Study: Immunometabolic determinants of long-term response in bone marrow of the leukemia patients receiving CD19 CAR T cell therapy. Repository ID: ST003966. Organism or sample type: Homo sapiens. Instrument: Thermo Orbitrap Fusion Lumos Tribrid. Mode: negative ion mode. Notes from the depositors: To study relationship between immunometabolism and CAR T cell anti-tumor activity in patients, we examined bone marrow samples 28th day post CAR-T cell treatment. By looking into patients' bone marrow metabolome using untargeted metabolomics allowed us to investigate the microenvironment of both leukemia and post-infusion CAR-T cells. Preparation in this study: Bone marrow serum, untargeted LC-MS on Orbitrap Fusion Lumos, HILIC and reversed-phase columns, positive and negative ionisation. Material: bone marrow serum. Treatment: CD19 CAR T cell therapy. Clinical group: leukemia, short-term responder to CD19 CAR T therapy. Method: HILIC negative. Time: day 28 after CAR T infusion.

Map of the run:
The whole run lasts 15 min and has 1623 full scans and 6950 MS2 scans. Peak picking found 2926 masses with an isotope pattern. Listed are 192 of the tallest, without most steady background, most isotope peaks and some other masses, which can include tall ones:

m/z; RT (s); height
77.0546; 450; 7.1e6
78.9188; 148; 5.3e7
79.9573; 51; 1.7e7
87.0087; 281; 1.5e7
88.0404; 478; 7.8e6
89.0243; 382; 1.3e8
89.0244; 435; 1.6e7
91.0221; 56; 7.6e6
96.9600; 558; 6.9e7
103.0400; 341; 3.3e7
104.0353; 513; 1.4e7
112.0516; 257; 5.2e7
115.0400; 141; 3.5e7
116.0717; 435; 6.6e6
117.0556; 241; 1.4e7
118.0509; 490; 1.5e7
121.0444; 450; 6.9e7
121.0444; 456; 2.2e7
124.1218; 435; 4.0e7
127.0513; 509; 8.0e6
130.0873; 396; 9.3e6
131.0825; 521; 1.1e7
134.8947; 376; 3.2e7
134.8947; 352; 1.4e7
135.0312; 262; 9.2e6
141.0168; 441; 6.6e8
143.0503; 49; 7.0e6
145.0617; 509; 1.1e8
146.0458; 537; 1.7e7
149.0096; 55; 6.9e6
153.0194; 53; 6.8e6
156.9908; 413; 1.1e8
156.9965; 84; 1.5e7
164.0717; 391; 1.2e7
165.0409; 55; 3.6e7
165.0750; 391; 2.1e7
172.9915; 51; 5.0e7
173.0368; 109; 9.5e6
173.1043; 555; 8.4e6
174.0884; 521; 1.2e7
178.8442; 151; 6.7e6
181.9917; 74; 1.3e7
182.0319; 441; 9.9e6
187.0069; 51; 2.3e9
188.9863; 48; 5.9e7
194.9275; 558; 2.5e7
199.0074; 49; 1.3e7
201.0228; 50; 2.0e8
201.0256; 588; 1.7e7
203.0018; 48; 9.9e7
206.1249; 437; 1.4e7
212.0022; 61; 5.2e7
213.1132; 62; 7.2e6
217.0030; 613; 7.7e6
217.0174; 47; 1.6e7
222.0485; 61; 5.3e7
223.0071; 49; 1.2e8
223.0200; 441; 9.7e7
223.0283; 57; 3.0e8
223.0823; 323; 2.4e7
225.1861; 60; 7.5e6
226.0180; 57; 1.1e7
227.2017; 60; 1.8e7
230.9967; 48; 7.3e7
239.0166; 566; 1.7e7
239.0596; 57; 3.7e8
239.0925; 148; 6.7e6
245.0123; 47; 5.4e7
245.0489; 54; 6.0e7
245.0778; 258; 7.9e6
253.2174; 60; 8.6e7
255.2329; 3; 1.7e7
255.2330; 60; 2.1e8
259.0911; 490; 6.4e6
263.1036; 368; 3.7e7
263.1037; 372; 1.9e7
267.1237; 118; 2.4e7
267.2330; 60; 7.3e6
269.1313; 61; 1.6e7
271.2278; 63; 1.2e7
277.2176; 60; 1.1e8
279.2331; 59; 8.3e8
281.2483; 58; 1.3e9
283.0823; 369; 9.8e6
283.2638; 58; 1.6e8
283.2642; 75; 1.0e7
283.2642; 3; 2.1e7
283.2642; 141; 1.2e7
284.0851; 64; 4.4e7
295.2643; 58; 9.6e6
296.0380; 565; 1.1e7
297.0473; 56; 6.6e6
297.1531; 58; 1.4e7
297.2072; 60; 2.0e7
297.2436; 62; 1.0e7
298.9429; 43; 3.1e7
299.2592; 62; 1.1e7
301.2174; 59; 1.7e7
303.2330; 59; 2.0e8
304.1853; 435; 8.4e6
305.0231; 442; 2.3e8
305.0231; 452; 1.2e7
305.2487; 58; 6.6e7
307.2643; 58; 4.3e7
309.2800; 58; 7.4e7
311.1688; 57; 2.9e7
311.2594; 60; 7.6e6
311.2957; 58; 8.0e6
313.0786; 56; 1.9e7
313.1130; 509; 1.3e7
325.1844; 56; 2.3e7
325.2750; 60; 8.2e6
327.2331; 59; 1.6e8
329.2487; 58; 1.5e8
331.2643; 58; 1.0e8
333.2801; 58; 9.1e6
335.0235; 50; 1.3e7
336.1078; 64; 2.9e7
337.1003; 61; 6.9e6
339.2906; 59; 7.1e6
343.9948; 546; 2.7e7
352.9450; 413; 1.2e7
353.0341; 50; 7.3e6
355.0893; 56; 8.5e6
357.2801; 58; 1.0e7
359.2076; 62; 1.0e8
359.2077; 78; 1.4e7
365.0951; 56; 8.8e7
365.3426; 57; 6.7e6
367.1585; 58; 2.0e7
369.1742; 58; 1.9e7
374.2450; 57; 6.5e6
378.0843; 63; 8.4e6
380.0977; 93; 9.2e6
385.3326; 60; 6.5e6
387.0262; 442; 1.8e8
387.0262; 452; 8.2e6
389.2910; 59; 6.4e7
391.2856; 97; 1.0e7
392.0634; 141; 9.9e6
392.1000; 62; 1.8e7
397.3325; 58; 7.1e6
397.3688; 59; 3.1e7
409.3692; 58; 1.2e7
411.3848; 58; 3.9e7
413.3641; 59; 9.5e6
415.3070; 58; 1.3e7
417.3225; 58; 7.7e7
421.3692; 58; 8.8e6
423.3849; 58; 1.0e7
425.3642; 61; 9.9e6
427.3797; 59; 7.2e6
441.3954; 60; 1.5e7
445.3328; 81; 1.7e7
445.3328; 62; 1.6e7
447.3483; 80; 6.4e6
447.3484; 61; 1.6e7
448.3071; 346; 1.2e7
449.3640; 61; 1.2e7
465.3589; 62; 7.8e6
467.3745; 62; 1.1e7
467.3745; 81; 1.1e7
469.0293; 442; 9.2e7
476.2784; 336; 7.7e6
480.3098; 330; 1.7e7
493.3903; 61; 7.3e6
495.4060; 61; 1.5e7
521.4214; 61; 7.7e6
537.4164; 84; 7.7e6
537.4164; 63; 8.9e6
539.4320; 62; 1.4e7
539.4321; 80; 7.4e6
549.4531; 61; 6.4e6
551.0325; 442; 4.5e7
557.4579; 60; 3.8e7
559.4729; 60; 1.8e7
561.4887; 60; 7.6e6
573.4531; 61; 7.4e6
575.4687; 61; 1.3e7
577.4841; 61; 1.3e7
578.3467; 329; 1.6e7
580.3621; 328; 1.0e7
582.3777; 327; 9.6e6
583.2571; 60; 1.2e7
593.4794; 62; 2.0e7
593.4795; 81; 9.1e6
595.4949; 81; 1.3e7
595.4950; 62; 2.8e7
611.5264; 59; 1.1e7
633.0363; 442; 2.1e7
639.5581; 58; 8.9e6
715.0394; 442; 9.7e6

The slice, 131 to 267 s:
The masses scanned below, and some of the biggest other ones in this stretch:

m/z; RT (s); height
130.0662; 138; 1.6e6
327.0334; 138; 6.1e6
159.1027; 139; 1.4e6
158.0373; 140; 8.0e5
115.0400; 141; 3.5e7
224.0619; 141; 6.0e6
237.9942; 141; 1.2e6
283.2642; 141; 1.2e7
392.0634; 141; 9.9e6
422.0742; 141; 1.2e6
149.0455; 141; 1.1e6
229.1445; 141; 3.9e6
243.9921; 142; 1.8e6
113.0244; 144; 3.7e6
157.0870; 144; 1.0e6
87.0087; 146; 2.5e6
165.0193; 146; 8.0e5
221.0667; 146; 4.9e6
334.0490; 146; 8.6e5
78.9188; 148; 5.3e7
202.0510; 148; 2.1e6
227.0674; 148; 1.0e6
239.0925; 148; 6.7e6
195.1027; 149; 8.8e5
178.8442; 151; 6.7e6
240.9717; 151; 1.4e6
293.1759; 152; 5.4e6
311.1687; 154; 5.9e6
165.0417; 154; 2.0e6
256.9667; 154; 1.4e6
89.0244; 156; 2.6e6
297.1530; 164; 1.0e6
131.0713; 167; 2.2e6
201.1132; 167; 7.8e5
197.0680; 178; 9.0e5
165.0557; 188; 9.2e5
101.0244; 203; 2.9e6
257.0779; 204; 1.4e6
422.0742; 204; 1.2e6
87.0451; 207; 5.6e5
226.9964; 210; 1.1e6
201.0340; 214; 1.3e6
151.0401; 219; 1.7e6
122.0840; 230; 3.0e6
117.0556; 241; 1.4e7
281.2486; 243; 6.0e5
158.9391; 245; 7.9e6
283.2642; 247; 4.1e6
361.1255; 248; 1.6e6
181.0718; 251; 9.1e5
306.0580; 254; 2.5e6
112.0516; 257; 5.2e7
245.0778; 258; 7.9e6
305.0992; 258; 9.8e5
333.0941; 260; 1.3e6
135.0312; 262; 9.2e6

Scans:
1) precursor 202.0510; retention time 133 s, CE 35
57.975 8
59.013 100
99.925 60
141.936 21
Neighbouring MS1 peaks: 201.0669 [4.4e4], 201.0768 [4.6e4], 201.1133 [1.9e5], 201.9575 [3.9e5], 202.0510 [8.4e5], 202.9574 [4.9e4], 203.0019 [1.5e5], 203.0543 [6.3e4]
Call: Best ion formula, uncertain: C11H8NO3-.
Chance of each structure for C11H9NO3 [M-H]-:
acetyl 1H-indole-3-carboxylate, CC(=O)OC(=O)c1c[nH]c2ccccc12, p=24%
something else, p=76%

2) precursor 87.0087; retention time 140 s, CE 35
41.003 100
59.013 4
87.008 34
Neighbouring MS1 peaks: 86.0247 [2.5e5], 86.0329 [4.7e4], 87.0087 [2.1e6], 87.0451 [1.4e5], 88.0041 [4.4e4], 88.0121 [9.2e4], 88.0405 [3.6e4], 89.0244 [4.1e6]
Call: Ion formula C3H3O3-; adduct and structure open.

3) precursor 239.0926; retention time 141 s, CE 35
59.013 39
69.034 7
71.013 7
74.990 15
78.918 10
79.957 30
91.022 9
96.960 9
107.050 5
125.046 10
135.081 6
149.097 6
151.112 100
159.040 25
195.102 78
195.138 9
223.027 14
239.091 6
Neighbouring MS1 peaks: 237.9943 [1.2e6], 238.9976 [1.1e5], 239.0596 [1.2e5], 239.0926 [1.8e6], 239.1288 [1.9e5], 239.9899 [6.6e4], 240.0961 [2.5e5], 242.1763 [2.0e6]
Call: Likely formula C12H16O5 ([M-H]-, ion C12H15O5-).

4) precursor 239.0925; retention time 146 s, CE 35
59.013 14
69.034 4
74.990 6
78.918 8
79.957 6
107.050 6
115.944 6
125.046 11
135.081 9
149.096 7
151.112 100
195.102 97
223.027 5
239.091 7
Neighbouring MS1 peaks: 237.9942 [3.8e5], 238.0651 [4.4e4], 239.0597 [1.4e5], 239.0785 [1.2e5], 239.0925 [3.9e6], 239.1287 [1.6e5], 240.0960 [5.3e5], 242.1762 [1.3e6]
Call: Likely formula C12H16O5 ([M-H]-, ion C12H15O5-).

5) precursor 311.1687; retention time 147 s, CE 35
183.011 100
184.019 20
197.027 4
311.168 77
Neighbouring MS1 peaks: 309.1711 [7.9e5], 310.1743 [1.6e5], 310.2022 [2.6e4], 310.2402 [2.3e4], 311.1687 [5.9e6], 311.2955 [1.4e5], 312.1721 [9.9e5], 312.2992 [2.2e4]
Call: Likely formula C17H28O3S ([M-H]-, ion C17H27O3S-).
Chance of each structure for C17H28O3S [M-H]-:
4-undecan-3-ylbenzenesulfonic acid, CCCCCCCCC(CC)c1ccc(S(=O)(=O)O)cc1, p=13%
4-undecan-6-ylbenzenesulfonic acid, CCCCCC(CCCCC)c1ccc(S(=O)(=O)O)cc1, p=11%
C11-LAS, CCCCCCC(CCCC)c1ccc(S(=O)(=O)O)cc1, p=7%
4-undecan-2-ylbenzenesulfonic acid, CCCCCCCCCC(C)c1ccc(S(=O)(=O)O)cc1, p=7%
something else, p=62%

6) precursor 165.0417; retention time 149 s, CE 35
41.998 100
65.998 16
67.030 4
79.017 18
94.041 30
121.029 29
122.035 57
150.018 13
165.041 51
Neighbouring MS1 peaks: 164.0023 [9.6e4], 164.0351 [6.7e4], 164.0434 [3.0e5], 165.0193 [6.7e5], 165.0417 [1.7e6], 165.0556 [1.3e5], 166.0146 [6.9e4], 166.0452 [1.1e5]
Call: Putatively 3-Methylxanthine (C6H6N4O2, [M-H]-): Cn1c(=O)[nH]c(=O)c2[nH]cnc21 A positional isomer or stereoisomer could give the same spectrum.

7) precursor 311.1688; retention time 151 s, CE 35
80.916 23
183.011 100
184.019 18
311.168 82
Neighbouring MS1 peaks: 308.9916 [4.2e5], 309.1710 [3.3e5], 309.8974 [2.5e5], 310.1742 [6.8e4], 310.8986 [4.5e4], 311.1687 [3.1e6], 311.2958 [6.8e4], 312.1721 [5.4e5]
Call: Likely formula C17H28O3S ([M-H]-, ion C17H27O3S-).
Chance of each structure for C17H28O3S [M-H]-:
4-undecan-3-ylbenzenesulfonic acid, CCCCCCCCC(CC)c1ccc(S(=O)(=O)O)cc1, p=13%
4-undecan-6-ylbenzenesulfonic acid, CCCCCC(CCCCC)c1ccc(S(=O)(=O)O)cc1, p=11%
C11-LAS, CCCCCCC(CCCC)c1ccc(S(=O)(=O)O)cc1, p=7%
4-undecan-2-ylbenzenesulfonic acid, CCCCCCCCCC(C)c1ccc(S(=O)(=O)O)cc1, p=7%
something else, p=62%

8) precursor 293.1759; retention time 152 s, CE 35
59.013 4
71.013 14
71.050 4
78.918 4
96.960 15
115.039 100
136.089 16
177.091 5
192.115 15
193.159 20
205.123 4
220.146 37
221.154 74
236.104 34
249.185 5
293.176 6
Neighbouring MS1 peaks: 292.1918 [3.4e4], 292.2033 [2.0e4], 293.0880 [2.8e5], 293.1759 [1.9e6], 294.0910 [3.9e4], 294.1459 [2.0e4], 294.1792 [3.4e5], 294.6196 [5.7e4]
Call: Ion formula C17H25O4-; adduct and structure open.

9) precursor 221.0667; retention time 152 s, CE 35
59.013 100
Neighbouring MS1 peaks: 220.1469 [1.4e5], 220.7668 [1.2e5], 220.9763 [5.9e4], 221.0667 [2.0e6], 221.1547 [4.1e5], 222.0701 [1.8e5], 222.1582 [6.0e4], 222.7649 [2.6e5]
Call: Ion formula C8H13O7-; adduct and structure open.
Chance of each structure for C7H12O5 [M+HCOO]-:
Glyceryl diacetate, CC(=O)OCC(CO)OC(C)=O, p=25%
[(2R,3S)-1,2-dihydroxy-5-oxopentan-3-yl] acetate, CC(=O)OC(CC=O)C(O)CO, p=3%
something else, p=72%

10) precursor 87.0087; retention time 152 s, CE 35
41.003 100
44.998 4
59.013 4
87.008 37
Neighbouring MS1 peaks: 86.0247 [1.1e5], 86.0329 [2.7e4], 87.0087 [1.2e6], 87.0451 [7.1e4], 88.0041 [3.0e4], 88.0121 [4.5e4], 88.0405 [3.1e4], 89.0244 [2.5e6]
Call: Ion formula C3H3O3-; adduct and structure open.

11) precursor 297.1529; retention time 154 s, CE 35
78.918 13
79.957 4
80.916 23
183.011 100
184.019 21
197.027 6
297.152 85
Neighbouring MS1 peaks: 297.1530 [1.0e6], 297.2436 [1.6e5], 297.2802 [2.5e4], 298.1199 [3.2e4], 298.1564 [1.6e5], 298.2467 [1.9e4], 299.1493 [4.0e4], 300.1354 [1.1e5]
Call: Likely formula C16H26O3S ([M-H]-, ion C16H25O3S-).

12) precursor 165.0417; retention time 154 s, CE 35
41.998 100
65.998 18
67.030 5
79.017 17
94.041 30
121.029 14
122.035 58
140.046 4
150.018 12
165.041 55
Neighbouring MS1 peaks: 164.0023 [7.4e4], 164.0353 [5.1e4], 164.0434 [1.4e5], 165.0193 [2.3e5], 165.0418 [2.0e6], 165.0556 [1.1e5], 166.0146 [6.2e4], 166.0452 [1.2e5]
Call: C6H6N4O2, seen as [M-H]-. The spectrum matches 3-Methylxanthine, Cn1c(=O)[nH]c(=O)c2[nH]cnc21 (MSI level 2).

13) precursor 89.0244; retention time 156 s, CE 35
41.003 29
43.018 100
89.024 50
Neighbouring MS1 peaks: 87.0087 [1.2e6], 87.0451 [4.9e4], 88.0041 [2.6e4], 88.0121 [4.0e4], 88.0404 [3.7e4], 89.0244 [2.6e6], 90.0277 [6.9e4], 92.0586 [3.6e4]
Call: Ion formula C3H5O3-; adduct and structure open.

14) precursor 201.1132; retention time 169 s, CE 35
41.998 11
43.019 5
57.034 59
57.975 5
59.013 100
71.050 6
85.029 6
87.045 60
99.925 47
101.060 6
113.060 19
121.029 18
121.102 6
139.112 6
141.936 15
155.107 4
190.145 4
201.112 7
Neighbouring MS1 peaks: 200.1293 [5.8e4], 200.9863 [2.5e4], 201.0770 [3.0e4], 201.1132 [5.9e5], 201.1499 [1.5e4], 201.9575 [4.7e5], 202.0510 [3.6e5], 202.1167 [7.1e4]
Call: Likely formula C10H18O4 ([M-H]-, ion C10H17O4-).

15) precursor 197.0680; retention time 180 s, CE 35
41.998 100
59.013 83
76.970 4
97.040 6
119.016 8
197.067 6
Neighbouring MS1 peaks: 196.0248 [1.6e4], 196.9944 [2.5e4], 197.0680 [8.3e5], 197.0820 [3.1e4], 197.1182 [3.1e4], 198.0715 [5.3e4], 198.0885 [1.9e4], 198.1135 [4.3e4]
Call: Likely formula C7H10N4O3 ([M-H]-, ion C7H9N4O3-).

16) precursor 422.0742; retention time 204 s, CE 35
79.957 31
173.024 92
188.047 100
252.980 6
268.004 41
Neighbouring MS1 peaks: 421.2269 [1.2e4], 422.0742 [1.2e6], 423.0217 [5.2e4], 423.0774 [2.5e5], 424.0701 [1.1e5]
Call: [M-H]- of C19H21NO6S2; a weak lead is 5-hydroxy-6-methoxy duloxetine sulfate*, CNCCC(Oc1cccc2c(OS(=O)(=O)O)c(OC)ccc12)c1cccs1 or something close to it.
Chance of each structure for C19H21NO6S2 [M-H]-:
5-hydroxy-6-methoxy duloxetine sulfate*, CNCCC(Oc1cccc2c(OS(=O)(=O)O)c(OC)ccc12)c1cccs1, p=44%
something else, p=56%

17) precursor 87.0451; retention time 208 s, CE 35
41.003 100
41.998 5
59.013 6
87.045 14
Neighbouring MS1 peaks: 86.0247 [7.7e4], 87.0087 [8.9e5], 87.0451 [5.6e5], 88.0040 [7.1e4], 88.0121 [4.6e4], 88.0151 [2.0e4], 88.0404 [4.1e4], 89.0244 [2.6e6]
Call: Likely formula C4H8O2 ([M-H]-, ion C4H7O2-).
Chance of each structure for C4H8O2 [M-H]-:
butyrate, CCCC(=O)O, p=38%
isobutanoate, CC(C)C(=O)O, p=16%
something else, p=46%

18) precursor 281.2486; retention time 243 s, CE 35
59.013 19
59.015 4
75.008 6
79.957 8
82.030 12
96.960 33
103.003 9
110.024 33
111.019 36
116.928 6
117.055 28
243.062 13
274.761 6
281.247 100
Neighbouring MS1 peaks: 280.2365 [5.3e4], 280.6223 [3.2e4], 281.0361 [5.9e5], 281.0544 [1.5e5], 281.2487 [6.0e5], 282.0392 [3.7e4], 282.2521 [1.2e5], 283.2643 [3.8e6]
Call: Best ion formula, uncertain: C18H33O2-. Much of the strong signal is not assigned to this ion. The spectrum may be mixed.

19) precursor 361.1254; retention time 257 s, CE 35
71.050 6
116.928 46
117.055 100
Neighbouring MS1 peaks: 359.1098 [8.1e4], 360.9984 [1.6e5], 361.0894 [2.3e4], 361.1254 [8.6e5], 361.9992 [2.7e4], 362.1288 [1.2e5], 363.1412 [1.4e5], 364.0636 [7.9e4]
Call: Best ion formula, uncertain: C14H21N2O9-.

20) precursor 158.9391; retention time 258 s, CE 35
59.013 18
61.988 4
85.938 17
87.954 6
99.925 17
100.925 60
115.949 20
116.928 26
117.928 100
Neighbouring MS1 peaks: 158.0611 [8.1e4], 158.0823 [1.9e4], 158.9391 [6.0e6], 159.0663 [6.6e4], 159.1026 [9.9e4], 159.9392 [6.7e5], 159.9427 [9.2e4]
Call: Reads as inorganic or metal-containing ion.

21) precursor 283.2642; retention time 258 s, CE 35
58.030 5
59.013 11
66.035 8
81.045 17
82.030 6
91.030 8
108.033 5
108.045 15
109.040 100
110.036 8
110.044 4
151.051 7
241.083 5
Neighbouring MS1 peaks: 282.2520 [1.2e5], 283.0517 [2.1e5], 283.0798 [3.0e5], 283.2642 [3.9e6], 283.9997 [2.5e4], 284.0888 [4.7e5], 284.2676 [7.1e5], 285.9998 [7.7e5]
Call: Ion formula C18H35O2-; adduct and structure open. Much of the strong signal is not assigned to this ion.

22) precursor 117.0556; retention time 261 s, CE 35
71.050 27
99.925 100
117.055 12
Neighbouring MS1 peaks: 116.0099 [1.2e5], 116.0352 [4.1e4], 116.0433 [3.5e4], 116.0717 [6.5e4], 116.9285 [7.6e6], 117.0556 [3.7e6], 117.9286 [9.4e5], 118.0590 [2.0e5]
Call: Ion formula C5H9O3-; adduct and structure open. Much of the strong signal is not assigned to this ion. The spectrum may be mixed.

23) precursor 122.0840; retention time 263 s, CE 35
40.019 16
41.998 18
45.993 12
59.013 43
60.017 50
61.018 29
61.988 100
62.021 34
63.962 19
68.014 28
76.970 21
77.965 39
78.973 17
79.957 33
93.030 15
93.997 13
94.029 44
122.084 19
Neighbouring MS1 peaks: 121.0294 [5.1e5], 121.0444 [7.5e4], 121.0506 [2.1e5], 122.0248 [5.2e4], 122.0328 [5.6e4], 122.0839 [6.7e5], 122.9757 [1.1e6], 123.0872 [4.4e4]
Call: Formula: undetermined. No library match.

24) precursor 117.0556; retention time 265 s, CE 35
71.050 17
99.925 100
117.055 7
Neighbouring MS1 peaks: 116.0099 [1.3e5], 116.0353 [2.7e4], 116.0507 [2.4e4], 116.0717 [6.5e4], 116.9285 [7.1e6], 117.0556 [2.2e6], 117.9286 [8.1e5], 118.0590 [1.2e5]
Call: Ion formula C5H9O3-; adduct and structure open. A better scan would help confirm this. Much of the strong signal is not assigned to this ion. The spectrum may be mixed.

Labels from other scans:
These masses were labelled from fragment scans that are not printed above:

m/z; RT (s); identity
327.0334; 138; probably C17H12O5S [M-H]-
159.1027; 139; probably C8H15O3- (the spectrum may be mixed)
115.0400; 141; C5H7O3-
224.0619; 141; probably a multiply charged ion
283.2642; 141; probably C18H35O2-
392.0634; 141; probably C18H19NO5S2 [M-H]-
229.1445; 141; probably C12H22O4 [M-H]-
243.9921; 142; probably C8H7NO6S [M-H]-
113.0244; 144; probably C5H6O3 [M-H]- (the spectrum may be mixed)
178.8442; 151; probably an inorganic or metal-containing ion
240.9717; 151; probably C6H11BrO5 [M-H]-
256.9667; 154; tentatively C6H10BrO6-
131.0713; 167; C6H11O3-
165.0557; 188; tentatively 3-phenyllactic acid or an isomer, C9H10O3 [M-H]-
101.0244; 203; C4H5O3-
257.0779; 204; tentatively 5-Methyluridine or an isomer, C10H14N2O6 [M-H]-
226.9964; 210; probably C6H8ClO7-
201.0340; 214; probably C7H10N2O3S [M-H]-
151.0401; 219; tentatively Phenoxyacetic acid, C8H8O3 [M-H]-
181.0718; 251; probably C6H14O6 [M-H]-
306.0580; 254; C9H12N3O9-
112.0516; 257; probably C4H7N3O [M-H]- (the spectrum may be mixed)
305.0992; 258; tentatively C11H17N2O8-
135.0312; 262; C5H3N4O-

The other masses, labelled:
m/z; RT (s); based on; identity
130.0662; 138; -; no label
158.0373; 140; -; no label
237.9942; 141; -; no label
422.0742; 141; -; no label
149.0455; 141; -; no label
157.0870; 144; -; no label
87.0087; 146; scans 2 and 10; C3H3O3-
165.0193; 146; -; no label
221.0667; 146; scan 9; C8H13O7-
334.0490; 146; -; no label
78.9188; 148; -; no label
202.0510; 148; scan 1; tentatively C11H8NO3-
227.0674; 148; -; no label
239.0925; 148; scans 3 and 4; probably C12H16O5 [M-H]-
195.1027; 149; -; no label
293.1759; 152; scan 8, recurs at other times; C17H25O4- (perhaps background, or a peak's tail)
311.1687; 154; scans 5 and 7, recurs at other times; probably C17H28O3S [M-H]- (perhaps background, or a peak's tail)
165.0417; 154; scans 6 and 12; putatively 3-Methylxanthine, C6H6N4O2 [M-H]-
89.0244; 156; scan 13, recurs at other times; C3H5O3- (perhaps background, or a peak's tail)
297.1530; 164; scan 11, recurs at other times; probably C16H26O3S [M-H]- (perhaps background, or a peak's tail)
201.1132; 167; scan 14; probably C10H18O4 [M-H]-
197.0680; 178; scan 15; probably C7H10N4O3 [M-H]-
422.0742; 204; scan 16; probably C19H21NO6S2 [M-H]-
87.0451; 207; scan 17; probably C4H8O2 [M-H]-
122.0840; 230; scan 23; no label
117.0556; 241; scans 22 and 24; probably C5H9O3- (the spectrum may be mixed)
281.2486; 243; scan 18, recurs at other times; tentatively C18H33O2- (the spectrum may be mixed) (perhaps background, or a peak's tail)
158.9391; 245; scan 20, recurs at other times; probably an inorganic or metal-containing ion (perhaps background, or a peak's tail)
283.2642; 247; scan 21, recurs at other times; probably C18H35O2- (the spectrum may be mixed) (perhaps background, or a peak's tail)
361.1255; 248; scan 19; tentatively C14H21N2O9-
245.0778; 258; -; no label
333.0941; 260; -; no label